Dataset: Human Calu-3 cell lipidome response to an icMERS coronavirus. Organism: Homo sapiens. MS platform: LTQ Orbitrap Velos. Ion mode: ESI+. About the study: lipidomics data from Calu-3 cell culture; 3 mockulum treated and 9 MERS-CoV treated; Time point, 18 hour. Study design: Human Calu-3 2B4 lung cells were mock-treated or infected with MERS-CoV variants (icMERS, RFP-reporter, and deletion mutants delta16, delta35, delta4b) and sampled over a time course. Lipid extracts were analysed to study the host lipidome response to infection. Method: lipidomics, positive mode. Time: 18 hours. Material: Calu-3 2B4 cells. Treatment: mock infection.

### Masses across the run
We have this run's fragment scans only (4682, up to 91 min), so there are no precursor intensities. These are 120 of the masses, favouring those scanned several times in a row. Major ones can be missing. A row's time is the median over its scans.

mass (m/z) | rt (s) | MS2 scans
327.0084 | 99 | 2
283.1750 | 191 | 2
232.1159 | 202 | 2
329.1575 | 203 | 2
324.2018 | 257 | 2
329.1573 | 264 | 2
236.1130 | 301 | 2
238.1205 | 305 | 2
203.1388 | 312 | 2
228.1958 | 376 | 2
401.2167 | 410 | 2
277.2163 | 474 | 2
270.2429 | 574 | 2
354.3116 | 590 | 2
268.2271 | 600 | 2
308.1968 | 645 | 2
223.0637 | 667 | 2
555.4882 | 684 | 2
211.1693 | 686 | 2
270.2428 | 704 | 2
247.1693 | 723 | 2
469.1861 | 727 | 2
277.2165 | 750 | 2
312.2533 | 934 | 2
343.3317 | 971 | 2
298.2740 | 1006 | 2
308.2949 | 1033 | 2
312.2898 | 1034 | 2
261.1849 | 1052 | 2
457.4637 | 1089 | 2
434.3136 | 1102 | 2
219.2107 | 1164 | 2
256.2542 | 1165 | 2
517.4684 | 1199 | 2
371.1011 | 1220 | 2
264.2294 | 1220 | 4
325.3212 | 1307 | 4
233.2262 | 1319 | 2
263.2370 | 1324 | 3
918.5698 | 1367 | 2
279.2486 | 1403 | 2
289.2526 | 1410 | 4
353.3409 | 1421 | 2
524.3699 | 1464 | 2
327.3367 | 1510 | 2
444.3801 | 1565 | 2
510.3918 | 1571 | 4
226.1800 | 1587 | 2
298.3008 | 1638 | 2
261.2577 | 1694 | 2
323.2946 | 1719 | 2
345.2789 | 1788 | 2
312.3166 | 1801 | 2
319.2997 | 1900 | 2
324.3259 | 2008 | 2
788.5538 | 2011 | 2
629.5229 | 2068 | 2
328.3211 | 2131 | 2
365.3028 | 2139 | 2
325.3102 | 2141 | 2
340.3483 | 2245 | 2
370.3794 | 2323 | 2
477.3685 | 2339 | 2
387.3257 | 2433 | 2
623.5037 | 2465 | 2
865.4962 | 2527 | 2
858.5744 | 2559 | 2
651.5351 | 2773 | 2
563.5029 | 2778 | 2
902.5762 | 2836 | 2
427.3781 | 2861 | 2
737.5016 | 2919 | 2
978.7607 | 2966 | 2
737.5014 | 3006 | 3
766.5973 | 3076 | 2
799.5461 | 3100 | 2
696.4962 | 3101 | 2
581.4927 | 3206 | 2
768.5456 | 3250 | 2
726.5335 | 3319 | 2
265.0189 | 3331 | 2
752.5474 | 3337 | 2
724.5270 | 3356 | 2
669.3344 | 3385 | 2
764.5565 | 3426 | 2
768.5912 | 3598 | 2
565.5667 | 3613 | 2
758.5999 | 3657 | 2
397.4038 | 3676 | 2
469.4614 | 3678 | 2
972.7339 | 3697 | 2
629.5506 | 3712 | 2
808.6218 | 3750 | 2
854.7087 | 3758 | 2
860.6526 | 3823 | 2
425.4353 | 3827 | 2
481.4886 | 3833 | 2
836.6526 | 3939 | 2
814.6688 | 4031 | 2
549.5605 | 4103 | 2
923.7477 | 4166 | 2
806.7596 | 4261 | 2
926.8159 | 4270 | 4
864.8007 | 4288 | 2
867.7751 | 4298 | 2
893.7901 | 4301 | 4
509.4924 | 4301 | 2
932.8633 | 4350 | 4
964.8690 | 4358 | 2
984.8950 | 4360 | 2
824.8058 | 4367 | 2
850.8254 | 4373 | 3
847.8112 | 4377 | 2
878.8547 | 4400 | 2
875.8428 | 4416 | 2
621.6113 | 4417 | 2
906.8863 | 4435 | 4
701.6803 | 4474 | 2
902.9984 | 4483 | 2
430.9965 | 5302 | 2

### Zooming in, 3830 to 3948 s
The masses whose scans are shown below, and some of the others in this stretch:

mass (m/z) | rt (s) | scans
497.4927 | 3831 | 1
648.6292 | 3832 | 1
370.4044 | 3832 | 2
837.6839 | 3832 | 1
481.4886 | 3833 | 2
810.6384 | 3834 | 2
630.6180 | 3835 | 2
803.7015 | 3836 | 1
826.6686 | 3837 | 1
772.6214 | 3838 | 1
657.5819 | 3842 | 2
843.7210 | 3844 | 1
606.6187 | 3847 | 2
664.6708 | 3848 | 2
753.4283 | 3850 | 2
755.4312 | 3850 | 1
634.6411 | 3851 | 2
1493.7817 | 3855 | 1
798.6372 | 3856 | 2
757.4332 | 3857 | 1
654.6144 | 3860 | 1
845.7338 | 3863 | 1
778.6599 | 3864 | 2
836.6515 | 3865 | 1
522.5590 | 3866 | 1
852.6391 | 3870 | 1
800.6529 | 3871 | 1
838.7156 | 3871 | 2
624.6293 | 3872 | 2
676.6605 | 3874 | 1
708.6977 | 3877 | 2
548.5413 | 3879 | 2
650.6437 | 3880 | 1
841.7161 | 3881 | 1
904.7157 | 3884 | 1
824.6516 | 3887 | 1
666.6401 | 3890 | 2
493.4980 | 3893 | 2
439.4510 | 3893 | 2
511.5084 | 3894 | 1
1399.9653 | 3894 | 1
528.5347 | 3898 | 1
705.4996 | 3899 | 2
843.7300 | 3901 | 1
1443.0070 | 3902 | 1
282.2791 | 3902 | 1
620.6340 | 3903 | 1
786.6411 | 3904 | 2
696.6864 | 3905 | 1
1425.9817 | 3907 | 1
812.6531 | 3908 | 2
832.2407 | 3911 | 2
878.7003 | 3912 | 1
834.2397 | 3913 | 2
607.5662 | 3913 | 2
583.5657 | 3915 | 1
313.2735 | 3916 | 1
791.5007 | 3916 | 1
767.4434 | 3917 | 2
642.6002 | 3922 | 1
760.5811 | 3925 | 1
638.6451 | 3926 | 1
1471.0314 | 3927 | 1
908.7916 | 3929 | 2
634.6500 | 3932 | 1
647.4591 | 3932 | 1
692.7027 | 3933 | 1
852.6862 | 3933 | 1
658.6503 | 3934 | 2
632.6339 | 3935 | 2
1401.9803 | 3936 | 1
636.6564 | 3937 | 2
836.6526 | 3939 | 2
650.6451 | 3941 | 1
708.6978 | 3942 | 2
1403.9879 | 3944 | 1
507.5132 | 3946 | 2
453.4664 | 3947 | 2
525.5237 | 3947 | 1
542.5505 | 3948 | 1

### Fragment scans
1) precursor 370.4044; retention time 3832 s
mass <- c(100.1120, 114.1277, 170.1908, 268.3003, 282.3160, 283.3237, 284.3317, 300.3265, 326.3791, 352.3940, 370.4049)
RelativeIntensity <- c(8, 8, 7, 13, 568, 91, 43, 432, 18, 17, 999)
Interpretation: The ion is C24H52NO+. Confidence 0.99. Likely class: Organonitrogen compounds.
Peak assignments: m/z 282.3160 C19H40N+ (loss of C5H12O); m/z 284.3317 C19H42N+ (loss of C5H10O); m/z 300.3265 C19H42NO+ (loss of C5H10); m/z 370.4049 C24H52NO+ (precursor)

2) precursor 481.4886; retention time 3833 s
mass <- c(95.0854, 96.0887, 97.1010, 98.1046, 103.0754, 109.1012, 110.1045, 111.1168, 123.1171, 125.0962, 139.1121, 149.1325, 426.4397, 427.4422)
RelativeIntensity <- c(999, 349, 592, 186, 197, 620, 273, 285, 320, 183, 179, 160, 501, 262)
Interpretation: Small ions: 149.1325 C11H17+, 139.1121 C9H15O+, 125.0962 C8H13O+, 123.1171 C9H15+, 111.1168 C8H15+, 109.1012 C8H13+, 103.0754 C5H11O2+, 97.1010 C7H13+, 95.0854 C7H11+.

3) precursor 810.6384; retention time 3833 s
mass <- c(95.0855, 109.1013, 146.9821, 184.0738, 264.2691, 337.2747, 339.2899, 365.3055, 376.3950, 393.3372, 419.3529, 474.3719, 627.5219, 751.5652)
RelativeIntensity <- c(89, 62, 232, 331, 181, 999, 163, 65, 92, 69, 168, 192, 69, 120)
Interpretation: Ion formula probably C47H89NO7P+. Confidence 0.59.
Peak assignments: m/z 95.0855 C7H11+; m/z 109.1013 C8H13+; m/z 184.0738 C5H15NO4P+; m/z 264.2691 C18H34N+; m/z 337.2747 C21H37O3+; m/z 339.2899 C21H39O3+; m/z 365.3055 C23H41O3+; m/z 376.3950 C26H50N+; m/z 393.3372 C25H45O3+; m/z 419.3529 C27H47O3+; m/z 474.3719 C26H53NO4P+; m/z 751.5652 C44H80O7P+ (loss of C3H9N)

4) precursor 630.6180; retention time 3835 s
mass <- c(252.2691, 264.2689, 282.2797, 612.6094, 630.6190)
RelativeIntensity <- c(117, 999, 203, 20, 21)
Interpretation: A weak lead: Cer 42:2;O2, C42H81NO3, [M+H-H2O]+. Confidence 0.67.
Peak assignments: m/z 252.2691 C17H34N+; m/z 264.2689 C18H34N+; m/z 282.2797 C18H36NO+; m/z 630.6190 C42H80NO2+ (precursor)

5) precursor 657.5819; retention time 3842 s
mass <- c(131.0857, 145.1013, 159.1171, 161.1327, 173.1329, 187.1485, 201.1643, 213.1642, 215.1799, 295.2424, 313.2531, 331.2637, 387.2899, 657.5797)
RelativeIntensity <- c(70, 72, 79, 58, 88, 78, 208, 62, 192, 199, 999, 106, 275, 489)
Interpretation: The ion is C43H77O4+. Confidence 1.00. Likely class: Glycerolipids.
Peak assignments: m/z 131.0857 C10H11+; m/z 145.1013 C11H13+; m/z 159.1171 C12H15+; m/z 161.1327 C12H17+; m/z 173.1329 C13H17+; m/z 187.1485 C14H19+; m/z 201.1643 C15H21+; m/z 213.1642 C16H21+; m/z 215.1799 C16H23+; m/z 295.2424 C22H31+; m/z 313.2531 C22H33O+; m/z 331.2637 C22H35O2+; m/z 387.2899 C25H39O3+; m/z 657.5797 C43H77O4+ (precursor)

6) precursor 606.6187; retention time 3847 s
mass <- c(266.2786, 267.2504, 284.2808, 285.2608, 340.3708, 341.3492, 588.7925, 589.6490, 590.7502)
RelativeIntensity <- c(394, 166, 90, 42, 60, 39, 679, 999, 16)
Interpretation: The ion is C40H80NO2+. This scan alone may not settle the call. Much of the strong signal is not assigned to this ion.

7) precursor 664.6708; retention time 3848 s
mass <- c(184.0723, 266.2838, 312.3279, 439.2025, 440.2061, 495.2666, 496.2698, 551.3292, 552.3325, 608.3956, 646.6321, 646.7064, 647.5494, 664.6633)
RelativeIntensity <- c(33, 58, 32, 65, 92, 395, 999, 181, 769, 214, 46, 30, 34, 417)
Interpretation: Reads as inorganic or metal-containing ion. This scan alone may not settle the call. Confidence 0.78.

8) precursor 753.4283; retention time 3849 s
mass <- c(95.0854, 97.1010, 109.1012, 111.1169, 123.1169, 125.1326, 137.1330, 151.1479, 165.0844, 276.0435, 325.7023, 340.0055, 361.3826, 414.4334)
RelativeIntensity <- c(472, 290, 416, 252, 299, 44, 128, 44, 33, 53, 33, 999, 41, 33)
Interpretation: Small ions: 137.1330 C10H17+, 123.1169 C9H15+, 111.1169 C8H15+, 109.1012 C8H13+, 97.1010 C7H13+, 95.0854 C7H11+.

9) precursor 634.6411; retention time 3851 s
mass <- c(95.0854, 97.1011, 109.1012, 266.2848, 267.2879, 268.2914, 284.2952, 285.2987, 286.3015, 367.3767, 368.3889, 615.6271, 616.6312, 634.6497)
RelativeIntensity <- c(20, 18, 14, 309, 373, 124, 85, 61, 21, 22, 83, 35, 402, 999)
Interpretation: Ion formula probably C42H82NO2+. The selected precursor is its M+2 isotope peak.

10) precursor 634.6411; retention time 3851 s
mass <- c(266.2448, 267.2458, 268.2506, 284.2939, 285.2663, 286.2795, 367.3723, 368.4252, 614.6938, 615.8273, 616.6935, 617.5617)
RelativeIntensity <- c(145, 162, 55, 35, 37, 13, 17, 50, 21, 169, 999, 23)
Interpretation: Ion formula probably C42H82NO2+. The selected precursor is its M+2 isotope peak.

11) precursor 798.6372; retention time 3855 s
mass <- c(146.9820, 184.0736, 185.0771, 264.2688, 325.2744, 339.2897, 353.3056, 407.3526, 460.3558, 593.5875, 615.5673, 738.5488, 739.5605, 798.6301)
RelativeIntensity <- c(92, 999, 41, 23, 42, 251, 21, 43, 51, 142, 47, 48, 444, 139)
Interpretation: Likely the lipid PC O-38:3 (C46H88NO7P, [M+H]+). Confidence 0.77.
Peak assignments: m/z 184.0736 C5H15NO4P+; m/z 325.2744 C20H37O3+; m/z 339.2897 C21H39O3+; m/z 407.3526 C26H47O3+; m/z 460.3558 C25H51NO4P+; m/z 593.5875 C39H77O3+; m/z 798.6301 C46H89NO7P+ (precursor)

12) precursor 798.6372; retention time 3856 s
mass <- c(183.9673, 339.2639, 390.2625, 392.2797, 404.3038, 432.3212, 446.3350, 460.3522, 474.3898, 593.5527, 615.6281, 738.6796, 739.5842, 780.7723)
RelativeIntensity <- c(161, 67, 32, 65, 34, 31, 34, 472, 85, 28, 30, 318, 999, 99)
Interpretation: Ion formula probably C46H89NO7P+. This scan alone may not settle the call.

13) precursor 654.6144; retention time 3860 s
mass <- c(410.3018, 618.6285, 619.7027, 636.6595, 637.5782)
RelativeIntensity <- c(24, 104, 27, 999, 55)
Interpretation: Reads as inorganic or metal-containing ion. Confidence 0.65.

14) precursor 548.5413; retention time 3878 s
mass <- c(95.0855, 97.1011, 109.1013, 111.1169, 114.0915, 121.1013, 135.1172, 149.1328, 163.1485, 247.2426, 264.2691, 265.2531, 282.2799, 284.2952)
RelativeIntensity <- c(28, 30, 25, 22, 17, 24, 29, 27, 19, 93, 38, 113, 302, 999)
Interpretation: The ion is C36H70NO2+. Confidence 1.00. Likely class: Fatty Acyls.
Peak assignments: m/z 247.2426 C18H31+; m/z 265.2531 C18H33O+; m/z 282.2799 C18H36NO+; m/z 284.2952 C18H38NO+

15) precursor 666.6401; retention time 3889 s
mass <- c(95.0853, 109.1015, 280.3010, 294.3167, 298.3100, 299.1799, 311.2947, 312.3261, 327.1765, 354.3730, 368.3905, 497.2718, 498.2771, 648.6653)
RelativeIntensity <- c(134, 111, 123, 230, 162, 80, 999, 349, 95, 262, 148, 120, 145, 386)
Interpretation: The ion is C42H84NO4+. Confidence 0.98.
Peak assignments: m/z 95.0853 C7H11+; m/z 109.1015 C8H13+; m/z 280.3010 C19H38N+; m/z 294.3167 C20H40N+; m/z 298.3100 C19H40NO+; m/z 311.2947 C20H39O2+; m/z 312.3261 C20H42NO+; m/z 354.3730 C23H48NO+; m/z 368.3905 C24H50NO+
Structure candidates for C42H84NO4 [M]+, most likely first: dimethylbis[2-(octadecanoyloxy)ethyl]azanium, CCCCCCCCCCCCCCCCCC(=O)OCC[N+](C)(C)CCOC(=O)CCCCCCCCCCCCCCCCC: 0.15; none of these: 0.85

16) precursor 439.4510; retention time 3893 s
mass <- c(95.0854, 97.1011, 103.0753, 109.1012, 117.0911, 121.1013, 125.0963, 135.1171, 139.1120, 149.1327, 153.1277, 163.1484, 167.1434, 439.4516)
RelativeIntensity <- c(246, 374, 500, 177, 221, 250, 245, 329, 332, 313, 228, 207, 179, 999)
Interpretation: The ion is C29H59O2+. Confidence 0.95. Likely class: Fatty Acyls.
Peak assignments: m/z 95.0854 C7H11+; m/z 97.1011 C7H13+; m/z 103.0753 C5H11O2+; m/z 109.1012 C8H13+; m/z 117.0911 C6H13O2+; m/z 121.1013 C9H13+; m/z 125.0963 C8H13O+; m/z 135.1171 C10H15+; m/z 139.1120 C9H15O+; m/z 149.1327 C11H17+; m/z 153.1277 C10H17O+; m/z 163.1484 C12H19+; m/z 167.1434 C11H19O+; m/z 439.4516 C29H59O2+ (precursor)

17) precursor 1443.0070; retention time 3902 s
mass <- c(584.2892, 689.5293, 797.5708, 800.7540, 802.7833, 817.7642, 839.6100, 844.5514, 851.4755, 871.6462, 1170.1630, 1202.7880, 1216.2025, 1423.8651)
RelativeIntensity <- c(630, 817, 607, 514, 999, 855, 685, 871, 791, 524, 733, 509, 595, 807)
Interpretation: Ion formula probably C79H146NO17P2+. Much of the strong signal is not assigned to this ion.

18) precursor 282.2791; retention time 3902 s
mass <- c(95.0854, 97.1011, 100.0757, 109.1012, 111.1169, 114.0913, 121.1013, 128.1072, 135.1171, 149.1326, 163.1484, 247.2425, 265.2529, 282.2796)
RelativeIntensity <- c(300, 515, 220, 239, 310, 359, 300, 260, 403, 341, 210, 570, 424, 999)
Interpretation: Lipid FA 18:1 amide (C18H35NO, [M+H]+), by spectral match. Class: fatty acid amide.
Peak assignments: m/z 95.0854 C7H11+; m/z 97.1011 C7H13+; m/z 100.0757 C5H10NO+; m/z 109.1012 C8H13+; m/z 111.1169 C8H15+; m/z 114.0913 C6H12NO+; m/z 121.1013 C9H13+; m/z 128.1072 C7H14NO+; m/z 135.1171 C10H15+; m/z 149.1326 C11H17+; m/z 247.2425 C18H31+ (loss of H2O + NH3); m/z 265.2529 C18H33O+ (loss of NH3); m/z 282.2796 C18H36NO+ (precursor)

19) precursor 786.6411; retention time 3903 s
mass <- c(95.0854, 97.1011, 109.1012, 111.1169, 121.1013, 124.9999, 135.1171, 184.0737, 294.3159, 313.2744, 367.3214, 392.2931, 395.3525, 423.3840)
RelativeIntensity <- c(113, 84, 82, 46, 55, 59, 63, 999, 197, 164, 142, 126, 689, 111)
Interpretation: The ion is C45H89NO7P+. Confidence 1.00.
Peak assignments: m/z 95.0854 C7H11+; m/z 97.1011 C7H13+; m/z 109.1012 C8H13+; m/z 111.1169 C8H15+; m/z 121.1013 C9H13+; m/z 124.9999 C2H6O4P+; m/z 135.1171 C10H15+; m/z 184.0737 C5H15NO4P+; m/z 294.3159 C20H40N+; m/z 313.2744 C19H37O3+; m/z 367.3214 C23H43O3+; m/z 392.2931 C20H43NO4P+; m/z 395.3525 C25H47O3+; m/z 423.3840 C27H51O3+

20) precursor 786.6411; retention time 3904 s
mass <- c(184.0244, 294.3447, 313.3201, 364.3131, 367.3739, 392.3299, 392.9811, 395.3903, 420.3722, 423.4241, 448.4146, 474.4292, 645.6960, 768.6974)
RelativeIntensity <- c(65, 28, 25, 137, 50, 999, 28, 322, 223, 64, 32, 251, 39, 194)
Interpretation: A weak lead: PE O-40:2, C45H88NO7P, [M+H]+. This scan alone may not settle the call. Confidence 0.50.
Peak assignments: m/z 392.3299 C21H47NO3P+; m/z 395.3903 C26H51O2+

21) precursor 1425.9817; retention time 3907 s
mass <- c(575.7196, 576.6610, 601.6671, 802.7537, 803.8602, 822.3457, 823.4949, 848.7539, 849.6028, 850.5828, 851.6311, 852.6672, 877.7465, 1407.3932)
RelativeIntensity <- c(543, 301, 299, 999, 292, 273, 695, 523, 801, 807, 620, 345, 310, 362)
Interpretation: Ion formula probably C79H143O17P2+. This ion alone may not settle the call. Much of the strong signal is not assigned to this ion.

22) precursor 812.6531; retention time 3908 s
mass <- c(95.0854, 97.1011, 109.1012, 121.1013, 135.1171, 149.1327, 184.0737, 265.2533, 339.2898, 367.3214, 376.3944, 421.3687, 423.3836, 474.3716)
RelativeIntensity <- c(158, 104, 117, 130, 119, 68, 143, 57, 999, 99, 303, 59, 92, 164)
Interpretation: Ion C47H91NO7P+, likely [M+H]+ of C47H90NO7P; structure open. Confidence 0.97. Likely class: Glycerophospholipids.
Peak assignments: m/z 95.0854 C7H11+; m/z 97.1011 C7H13+; m/z 109.1012 C8H13+; m/z 121.1013 C9H13+; m/z 135.1171 C10H15+; m/z 149.1327 C11H17+; m/z 184.0737 C5H15NO4P+; m/z 265.2533 C18H33O+; m/z 339.2898 C21H39O3+; m/z 367.3214 C23H43O3+; m/z 376.3944 C26H50N+; m/z 421.3687 C27H49O3+; m/z 423.3836 C27H51O3+; m/z 474.3716 C26H53NO4P+

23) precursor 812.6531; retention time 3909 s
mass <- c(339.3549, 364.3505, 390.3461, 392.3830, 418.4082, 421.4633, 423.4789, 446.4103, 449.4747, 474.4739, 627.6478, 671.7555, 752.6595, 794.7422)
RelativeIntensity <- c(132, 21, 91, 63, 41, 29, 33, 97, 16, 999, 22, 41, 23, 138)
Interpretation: The ion is C47H91NO7P+. This scan alone may not settle the call.

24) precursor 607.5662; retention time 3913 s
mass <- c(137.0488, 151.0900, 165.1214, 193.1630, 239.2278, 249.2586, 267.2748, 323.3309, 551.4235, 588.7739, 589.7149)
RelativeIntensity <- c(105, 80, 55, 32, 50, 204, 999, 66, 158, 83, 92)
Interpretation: Ion formula probably C39H75O4+.

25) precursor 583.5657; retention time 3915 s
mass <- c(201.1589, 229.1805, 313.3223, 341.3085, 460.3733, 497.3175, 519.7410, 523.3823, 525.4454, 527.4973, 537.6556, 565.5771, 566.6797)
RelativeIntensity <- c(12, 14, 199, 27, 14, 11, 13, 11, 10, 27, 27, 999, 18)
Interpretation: Reads as inorganic or metal-containing ion. Confidence 0.80.

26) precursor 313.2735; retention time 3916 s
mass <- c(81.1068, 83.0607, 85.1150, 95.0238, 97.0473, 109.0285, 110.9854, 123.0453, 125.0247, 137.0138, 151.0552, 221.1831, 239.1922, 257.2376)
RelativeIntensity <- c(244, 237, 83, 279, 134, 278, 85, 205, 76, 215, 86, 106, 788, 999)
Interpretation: Small ions: 109.0285 C6H5O2+, 95.0238 C4H3N2O+, 83.0607 C4H7N2+.

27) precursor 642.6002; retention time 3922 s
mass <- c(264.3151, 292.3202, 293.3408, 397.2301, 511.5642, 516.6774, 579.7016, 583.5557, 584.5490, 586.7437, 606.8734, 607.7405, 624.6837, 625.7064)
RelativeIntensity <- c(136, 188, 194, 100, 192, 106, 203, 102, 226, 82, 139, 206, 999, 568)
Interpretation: Reads as inorganic or metal-containing ion. Confidence 0.65.

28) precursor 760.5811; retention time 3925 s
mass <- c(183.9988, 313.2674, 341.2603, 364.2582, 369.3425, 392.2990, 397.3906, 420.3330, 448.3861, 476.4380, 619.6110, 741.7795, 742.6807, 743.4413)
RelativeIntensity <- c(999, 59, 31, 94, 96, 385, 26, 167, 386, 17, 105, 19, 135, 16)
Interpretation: Ion formula probably C42H83NO8P+. This scan alone may not settle the call.

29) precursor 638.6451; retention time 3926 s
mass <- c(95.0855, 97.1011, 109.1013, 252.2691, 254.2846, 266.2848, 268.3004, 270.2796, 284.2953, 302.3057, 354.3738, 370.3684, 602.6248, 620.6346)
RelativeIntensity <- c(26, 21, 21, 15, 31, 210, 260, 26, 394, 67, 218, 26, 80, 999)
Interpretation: Likely the lipid Cer 41:0;O2 (C41H83NO3, [M+H]+). Confidence 0.82.
Peak assignments: m/z 266.2848 C18H36N+; m/z 268.3004 C18H38N+; m/z 284.2953 C18H38NO+; m/z 302.3057 C18H40NO2+; m/z 354.3738 C23H48NO+; m/z 602.6248 C41H80NO+ (loss of 2 H2O); m/z 620.6346 C41H82NO2+ (loss of H2O)

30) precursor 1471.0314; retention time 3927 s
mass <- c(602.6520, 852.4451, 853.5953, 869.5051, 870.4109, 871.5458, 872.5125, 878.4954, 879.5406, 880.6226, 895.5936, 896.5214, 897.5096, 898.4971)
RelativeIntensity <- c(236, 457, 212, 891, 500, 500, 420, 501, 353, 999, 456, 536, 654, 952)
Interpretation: Ion formula probably C81H150NO17P2+. This scan alone may not settle the call. Much of the strong signal is not assigned to this ion.

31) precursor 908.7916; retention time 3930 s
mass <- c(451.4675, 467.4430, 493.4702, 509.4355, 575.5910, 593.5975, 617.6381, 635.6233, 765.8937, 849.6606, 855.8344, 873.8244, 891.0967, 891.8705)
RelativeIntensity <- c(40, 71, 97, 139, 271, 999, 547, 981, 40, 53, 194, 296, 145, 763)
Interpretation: Ion formula probably C55H106NO8+. This scan alone may not settle the call. Much of the strong signal is not assigned to this ion.

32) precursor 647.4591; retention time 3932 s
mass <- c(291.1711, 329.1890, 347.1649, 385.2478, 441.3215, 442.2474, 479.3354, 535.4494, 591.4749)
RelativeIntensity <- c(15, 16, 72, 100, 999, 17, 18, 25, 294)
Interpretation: The ion is C42H64O3P+. This scan alone may not settle the call.

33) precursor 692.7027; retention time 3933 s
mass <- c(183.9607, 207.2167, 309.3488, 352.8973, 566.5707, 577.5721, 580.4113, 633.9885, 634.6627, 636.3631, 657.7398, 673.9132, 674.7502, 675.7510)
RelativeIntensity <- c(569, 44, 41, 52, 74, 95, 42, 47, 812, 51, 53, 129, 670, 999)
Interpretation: Reads as inorganic or metal-containing ion. Confidence 0.65.

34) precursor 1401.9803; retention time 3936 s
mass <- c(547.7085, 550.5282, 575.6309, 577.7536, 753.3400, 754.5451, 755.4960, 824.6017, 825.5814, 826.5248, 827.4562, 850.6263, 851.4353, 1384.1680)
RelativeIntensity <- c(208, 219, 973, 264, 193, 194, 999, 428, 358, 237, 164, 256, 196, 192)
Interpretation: Ion formula probably C77H143O17P2+. This ion alone may not settle the call. Much of the strong signal is not assigned to this ion.

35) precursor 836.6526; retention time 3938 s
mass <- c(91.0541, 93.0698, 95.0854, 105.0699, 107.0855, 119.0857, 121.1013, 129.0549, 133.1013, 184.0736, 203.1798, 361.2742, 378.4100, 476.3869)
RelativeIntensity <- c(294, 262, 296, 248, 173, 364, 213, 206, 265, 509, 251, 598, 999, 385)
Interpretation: The ion is C49H91NO7P+. Confidence 0.98. Likely class: Glycerophospholipids.
Peak assignments: m/z 91.0541 C7H7+; m/z 93.0698 C7H9+; m/z 95.0854 C7H11+; m/z 105.0699 C8H9+; m/z 107.0855 C8H11+; m/z 119.0857 C9H11+; m/z 121.1013 C9H13+; m/z 129.0549 C6H9O3+; m/z 133.1013 C10H13+; m/z 184.0736 C5H15NO4P+; m/z 203.1798 C15H23+; m/z 361.2742 C23H37O3+; m/z 378.4100 C26H52N+; m/z 476.3869 C26H55NO4P+

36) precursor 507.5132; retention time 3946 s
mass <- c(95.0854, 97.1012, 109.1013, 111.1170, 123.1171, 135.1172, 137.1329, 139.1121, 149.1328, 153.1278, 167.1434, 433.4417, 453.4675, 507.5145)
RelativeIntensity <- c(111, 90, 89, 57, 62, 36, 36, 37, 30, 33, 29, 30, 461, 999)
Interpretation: Ion formula probably C34H67O2+. Confidence 0.52.
Peak assignments: m/z 95.0854 C7H11+; m/z 97.1012 C7H13+; m/z 109.1013 C8H13+; m/z 111.1170 C8H15+; m/z 123.1171 C9H15+; m/z 135.1172 C10H15+; m/z 137.1329 C10H17+; m/z 139.1121 C9H15O+; m/z 149.1328 C11H17+; m/z 153.1278 C10H17O+; m/z 167.1434 C11H19O+; m/z 433.4417 C30H57O+ (loss of C4H10O); m/z 453.4675 C30H61O2+ (loss of C4H6); m/z 507.5145 C34H67O2+ (precursor)

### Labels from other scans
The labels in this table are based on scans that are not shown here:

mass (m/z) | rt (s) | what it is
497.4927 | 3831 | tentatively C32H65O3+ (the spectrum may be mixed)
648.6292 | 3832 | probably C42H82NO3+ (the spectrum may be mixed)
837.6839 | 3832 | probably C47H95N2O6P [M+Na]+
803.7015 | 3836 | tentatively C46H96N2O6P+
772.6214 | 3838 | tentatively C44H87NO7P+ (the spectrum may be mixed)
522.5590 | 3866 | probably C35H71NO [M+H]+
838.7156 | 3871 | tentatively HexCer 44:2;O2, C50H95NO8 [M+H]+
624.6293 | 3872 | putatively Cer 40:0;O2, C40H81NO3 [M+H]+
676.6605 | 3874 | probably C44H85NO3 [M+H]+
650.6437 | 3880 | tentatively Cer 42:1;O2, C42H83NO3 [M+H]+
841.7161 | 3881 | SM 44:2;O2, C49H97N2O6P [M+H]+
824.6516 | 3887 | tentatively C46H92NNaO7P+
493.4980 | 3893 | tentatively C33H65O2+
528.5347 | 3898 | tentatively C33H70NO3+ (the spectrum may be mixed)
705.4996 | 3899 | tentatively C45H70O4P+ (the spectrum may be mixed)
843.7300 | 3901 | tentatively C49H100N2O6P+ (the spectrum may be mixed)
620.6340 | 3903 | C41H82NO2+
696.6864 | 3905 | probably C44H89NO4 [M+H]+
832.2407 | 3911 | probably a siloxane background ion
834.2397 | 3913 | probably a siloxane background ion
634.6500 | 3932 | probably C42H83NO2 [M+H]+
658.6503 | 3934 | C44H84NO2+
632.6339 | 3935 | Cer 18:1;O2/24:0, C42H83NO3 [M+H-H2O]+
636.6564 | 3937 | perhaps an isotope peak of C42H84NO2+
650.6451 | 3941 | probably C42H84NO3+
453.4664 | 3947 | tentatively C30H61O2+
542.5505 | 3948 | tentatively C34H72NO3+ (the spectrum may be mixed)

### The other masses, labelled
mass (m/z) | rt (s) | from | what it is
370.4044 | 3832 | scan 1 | C24H52NO+
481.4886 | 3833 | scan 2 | unlabelled
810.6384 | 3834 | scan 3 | tentatively C47H89NO7P+
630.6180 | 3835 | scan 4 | tentatively Cer 42:2;O2, C42H81NO3 [M+H-H2O]+
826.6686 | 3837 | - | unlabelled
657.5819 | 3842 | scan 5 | C43H77O4+
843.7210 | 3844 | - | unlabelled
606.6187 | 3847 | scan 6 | probably C40H80NO2+ (the spectrum may be mixed)
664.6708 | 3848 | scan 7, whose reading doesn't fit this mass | unlabelled
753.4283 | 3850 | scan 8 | unlabelled
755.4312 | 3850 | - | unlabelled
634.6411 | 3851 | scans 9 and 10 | perhaps an isotope peak of C42H82NO2+
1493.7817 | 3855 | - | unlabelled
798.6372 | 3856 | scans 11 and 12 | likely PC O-38:3, C46H88NO7P [M+H]+
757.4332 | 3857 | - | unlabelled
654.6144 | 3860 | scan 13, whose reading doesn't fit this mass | unlabelled
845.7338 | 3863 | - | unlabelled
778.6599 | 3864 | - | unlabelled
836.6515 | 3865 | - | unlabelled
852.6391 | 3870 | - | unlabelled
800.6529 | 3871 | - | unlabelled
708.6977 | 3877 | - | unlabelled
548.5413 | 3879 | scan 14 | C36H70NO2+
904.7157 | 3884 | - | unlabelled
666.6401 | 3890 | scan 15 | C42H84NO4+
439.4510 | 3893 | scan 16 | C29H59O2+
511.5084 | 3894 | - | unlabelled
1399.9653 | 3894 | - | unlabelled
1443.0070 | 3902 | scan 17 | tentatively C79H146NO17P2+ (the spectrum may be mixed)
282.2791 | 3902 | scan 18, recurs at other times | putatively FA 18:1 amide, C18H35NO [M+H]+, usually a lab contaminant (perhaps background, or a peak's tail)
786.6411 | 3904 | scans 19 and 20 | tentatively PE O-40:2, C45H88NO7P [M+H]+
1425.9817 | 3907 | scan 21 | tentatively C79H143O17P2+ (the spectrum may be mixed)
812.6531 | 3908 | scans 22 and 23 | probably C47H90NO7P [M+H]+
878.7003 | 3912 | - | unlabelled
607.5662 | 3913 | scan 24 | tentatively C39H75O4+
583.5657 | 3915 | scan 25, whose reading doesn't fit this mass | unlabelled
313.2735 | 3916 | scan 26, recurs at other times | unlabelled (perhaps background, or a peak's tail)
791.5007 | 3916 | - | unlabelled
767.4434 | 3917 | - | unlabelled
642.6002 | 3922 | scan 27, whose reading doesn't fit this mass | unlabelled
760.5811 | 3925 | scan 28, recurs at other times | tentatively C42H83NO8P+ (perhaps background, or a peak's tail)
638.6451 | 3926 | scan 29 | likely Cer 41:0;O2, C41H83NO3 [M+H]+
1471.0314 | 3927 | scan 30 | tentatively C81H150NO17P2+ (the spectrum may be mixed)
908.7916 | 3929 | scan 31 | tentatively C55H106NO8+ (the spectrum may be mixed)
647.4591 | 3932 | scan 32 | probably C42H64O3P+
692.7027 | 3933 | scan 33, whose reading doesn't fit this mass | unlabelled
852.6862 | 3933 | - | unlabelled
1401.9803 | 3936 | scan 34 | tentatively C77H143O17P2+ (the spectrum may be mixed)
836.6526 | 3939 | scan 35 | C49H91NO7P+
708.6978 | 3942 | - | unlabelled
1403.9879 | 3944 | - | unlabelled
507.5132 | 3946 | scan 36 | tentatively C34H67O2+
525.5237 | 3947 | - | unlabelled